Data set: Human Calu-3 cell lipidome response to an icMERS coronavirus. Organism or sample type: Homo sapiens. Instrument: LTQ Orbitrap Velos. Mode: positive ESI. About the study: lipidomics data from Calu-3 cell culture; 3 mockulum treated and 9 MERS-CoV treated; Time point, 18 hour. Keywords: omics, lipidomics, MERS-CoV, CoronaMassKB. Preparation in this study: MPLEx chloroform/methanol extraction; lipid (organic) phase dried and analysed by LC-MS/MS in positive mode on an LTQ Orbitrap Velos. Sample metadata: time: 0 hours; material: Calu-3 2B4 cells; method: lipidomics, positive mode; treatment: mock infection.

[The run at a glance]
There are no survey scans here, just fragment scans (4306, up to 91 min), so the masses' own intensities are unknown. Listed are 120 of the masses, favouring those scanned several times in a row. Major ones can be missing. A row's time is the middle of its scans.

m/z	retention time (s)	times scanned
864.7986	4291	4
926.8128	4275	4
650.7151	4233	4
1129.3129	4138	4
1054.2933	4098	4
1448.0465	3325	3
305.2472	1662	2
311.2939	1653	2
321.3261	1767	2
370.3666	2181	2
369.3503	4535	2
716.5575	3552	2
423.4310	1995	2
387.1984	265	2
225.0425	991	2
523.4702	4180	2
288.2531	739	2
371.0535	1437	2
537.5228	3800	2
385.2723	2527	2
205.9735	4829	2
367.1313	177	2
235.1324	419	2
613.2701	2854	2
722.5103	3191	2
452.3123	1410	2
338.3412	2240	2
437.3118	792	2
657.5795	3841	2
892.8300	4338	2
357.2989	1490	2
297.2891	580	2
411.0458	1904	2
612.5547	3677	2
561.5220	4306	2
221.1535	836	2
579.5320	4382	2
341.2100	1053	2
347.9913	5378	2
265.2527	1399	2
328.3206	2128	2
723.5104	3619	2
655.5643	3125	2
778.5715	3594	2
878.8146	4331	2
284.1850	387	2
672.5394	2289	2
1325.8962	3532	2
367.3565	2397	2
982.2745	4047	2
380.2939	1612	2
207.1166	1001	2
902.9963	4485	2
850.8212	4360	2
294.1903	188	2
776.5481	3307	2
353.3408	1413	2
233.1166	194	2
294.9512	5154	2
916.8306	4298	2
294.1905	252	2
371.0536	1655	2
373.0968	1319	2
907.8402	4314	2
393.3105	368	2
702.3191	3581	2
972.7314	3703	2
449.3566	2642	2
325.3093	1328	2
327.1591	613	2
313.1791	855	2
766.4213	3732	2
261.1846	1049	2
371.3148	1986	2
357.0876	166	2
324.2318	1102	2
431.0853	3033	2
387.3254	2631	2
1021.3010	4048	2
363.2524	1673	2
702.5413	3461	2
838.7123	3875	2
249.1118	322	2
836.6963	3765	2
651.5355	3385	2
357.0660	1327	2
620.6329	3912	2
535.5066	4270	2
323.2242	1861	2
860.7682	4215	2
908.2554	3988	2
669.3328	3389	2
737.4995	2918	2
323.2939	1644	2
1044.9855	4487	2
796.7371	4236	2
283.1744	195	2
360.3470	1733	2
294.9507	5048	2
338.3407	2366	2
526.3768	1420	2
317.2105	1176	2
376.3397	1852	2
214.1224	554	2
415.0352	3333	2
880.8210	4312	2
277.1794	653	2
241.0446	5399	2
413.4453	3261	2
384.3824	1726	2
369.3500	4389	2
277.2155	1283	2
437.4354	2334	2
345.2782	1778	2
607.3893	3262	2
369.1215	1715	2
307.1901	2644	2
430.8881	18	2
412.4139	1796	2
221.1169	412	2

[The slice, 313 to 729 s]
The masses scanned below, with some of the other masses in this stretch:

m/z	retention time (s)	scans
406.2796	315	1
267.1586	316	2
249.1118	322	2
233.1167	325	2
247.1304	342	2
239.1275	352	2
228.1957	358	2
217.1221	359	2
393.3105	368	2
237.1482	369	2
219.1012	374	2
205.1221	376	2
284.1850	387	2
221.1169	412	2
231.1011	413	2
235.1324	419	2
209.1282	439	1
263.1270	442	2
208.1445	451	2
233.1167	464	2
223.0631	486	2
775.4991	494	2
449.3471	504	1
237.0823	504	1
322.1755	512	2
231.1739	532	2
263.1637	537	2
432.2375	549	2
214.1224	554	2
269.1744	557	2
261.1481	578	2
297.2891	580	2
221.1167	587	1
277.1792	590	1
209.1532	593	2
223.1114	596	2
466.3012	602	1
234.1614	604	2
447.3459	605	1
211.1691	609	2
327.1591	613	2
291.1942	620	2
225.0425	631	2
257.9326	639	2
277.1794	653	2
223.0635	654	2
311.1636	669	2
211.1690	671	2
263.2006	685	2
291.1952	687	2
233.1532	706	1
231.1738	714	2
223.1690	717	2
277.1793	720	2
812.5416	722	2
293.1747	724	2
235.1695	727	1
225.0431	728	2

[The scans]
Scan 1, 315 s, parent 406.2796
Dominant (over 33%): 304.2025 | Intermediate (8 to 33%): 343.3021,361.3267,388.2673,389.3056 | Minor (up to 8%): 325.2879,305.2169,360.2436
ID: Tentative formulas, best first: C20H40NO7+, score 0.44. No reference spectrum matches.

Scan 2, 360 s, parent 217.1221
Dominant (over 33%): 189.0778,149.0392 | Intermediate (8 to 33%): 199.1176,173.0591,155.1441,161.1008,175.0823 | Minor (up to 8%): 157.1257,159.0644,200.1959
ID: Composition C14H17O2+; not identified further. A better scan would help confirm this. Much of the strong signal is not assigned to this ion.

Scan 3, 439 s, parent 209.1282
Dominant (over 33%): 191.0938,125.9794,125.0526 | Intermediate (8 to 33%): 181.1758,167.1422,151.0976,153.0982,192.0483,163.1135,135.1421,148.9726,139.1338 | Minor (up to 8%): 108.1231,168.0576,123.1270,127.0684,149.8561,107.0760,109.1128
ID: Tentative composition C11H17N2O2+. Much of the strong signal is not assigned to this ion.

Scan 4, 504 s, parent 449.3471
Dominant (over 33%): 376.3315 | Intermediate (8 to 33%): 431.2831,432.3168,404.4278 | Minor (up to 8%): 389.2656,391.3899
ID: Tentative composition C25H45N4O3+. Confidence 0.61.
Assigned peaks: 376.3315 = C23H42N3O+ (loss of C2H3NO2)

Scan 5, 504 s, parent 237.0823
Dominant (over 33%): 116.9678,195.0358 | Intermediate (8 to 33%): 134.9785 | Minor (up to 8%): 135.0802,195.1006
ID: Likely inorganic or metal-containing ion. Confidence 0.93.

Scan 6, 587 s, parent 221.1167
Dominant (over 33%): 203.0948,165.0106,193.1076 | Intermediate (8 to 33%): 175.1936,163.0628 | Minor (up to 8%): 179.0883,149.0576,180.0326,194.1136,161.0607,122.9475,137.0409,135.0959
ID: Composition C13H17O3+; not identified further. A better scan would help confirm this. Much of the strong signal is not assigned to this ion.

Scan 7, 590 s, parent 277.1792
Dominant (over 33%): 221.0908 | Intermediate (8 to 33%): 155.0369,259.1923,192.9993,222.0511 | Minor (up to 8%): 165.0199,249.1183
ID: Composition C17H25O3+; not identified further. A better scan would help confirm this. Much of the strong signal is not assigned to this ion.

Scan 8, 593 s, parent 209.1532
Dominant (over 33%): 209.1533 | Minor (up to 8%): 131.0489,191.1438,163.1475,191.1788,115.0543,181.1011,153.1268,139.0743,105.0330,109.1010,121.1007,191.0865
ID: Likely formula C13H20O2 ([M+H]+, ion C13H21O2+).

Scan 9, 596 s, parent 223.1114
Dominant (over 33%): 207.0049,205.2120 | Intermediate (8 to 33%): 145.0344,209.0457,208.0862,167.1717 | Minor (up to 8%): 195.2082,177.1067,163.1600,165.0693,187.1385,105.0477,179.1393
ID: Composition C16H15O+; not identified further. A better scan would help confirm this. Much of the strong signal is not assigned to this ion.

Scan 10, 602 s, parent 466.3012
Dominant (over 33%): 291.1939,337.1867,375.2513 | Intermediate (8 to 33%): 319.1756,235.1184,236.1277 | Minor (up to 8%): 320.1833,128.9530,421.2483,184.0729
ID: No formula scored well. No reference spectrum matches.

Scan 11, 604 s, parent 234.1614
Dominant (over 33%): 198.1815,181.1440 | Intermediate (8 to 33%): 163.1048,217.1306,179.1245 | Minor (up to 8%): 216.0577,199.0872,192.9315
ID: Tentative composition C12H25ClNO+. A better scan would help confirm this. Much of the strong signal is not assigned to this ion.

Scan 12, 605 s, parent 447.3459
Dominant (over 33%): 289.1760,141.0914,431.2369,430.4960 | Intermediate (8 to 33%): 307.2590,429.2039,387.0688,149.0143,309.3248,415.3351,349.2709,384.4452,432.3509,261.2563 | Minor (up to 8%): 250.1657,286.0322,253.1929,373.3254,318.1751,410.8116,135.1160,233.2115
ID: Tentative composition C28H47O4+. Much of the strong signal is not assigned to this ion.

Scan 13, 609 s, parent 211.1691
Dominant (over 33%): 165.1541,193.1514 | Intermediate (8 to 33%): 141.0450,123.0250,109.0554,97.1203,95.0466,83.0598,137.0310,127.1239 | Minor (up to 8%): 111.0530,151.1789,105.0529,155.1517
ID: Composition C13H23O2+; not identified further. A better scan would help confirm this. Much of the strong signal is not assigned to this ion.

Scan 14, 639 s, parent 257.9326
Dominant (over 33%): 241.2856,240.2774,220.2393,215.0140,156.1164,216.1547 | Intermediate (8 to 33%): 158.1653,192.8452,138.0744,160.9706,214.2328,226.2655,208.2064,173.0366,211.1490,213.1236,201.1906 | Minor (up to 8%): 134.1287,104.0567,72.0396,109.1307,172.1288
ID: No formula scored well. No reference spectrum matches.

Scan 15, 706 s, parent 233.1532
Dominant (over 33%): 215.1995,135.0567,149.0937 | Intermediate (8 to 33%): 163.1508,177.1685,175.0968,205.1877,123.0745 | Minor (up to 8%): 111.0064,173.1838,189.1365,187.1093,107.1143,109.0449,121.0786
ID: Composition C15H21O2+; not identified further. A better scan would help confirm this. Much of the strong signal is not assigned to this ion.

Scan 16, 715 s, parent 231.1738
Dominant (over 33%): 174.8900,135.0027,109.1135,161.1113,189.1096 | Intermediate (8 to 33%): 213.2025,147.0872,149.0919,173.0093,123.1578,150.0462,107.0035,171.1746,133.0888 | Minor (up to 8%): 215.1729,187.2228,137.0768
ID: Composition C16H23O+; not identified further. A better scan would help confirm this. Much of the strong signal is not assigned to this ion.

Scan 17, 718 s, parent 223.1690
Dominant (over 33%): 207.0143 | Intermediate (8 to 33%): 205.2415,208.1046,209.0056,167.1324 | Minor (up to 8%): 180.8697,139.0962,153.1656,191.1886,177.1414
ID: Tentative composition C14H23O2+. A better scan would help confirm this. Much of the strong signal is not assigned to this ion.

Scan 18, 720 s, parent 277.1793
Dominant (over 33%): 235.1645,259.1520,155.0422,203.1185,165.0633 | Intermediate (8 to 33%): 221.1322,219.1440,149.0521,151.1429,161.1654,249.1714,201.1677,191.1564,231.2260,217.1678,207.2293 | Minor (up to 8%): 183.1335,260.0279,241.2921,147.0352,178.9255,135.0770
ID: Composition C17H25O3+; not identified further. A better scan would help confirm this. Much of the strong signal is not assigned to this ion.

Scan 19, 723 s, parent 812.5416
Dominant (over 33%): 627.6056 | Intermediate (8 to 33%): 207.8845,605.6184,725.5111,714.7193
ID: Tentative composition C44H79NO10P+. Confidence 0.75. Class: Glycerophospholipids. A better scan would help confirm this.
Assigned peaks: 627.6056 = C43H79O2+ (loss of CNO8P) | 725.5111 = C41H74O8P+ (loss of C3H5NO2)

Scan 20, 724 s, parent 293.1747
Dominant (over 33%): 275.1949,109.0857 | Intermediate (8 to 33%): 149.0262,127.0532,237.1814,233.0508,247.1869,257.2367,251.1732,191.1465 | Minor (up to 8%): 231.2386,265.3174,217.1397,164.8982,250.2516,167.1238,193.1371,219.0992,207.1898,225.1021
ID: Composition C17H25O4+; not identified further. A better scan would help confirm this. Much of the strong signal is not assigned to this ion.

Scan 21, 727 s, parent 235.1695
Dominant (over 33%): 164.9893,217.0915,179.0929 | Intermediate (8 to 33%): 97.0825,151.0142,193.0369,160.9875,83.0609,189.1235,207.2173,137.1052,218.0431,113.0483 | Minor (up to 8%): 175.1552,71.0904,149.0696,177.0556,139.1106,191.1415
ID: Tentative composition C15H23O2+. A better scan would help confirm this. Much of the strong signal is not assigned to this ion.

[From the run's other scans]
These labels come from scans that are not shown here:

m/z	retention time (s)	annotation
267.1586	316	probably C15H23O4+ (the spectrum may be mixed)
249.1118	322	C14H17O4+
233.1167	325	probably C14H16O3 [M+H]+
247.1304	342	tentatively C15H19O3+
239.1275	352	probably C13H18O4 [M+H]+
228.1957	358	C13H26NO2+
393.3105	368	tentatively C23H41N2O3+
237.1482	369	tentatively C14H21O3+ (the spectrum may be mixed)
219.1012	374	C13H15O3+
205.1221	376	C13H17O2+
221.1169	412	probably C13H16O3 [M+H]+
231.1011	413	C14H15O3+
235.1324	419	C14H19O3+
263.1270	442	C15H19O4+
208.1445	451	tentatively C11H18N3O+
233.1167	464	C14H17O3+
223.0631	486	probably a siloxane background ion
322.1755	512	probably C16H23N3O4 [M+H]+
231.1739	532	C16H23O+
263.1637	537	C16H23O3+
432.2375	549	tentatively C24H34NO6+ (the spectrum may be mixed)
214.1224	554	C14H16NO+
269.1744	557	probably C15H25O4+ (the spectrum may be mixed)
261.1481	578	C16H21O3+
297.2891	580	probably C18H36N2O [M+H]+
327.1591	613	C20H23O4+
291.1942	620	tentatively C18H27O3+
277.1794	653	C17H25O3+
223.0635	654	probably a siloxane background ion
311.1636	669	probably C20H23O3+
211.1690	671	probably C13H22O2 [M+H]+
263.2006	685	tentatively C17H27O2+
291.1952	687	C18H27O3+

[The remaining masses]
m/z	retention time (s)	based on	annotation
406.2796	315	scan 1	no label
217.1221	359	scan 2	probably C14H17O2+ (the spectrum may be mixed)
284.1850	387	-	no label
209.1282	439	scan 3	tentatively C11H17N2O2+ (the spectrum may be mixed)
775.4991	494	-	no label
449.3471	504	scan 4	tentatively C25H45N4O3+
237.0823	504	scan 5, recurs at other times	probably an inorganic or metal-containing ion (perhaps background, or a peak's tail)
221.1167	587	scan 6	probably C13H17O3+ (the spectrum may be mixed)
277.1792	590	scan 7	probably C17H25O3+ (the spectrum may be mixed)
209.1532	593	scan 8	probably C13H20O2 [M+H]+
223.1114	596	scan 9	probably C16H15O+ (the spectrum may be mixed)
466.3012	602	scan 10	no label
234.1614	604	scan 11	tentatively C12H25ClNO+ (the spectrum may be mixed)
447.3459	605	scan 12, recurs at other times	tentatively C28H47O4+ (the spectrum may be mixed) (perhaps background, or a peak's tail)
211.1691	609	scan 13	probably C13H23O2+ (the spectrum may be mixed)
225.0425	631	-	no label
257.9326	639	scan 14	no label
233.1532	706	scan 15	probably C15H21O2+ (the spectrum may be mixed)
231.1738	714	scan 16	probably C16H23O+ (the spectrum may be mixed)
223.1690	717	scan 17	tentatively C14H23O2+ (the spectrum may be mixed)
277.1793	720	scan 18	probably C17H25O3+ (the spectrum may be mixed)
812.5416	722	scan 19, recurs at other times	tentatively C44H79NO10P+ (perhaps background, or a peak's tail)
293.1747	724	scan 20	probably C17H25O4+ (the spectrum may be mixed)
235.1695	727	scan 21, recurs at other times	tentatively C15H23O2+ (the spectrum may be mixed) (perhaps background, or a peak's tail)
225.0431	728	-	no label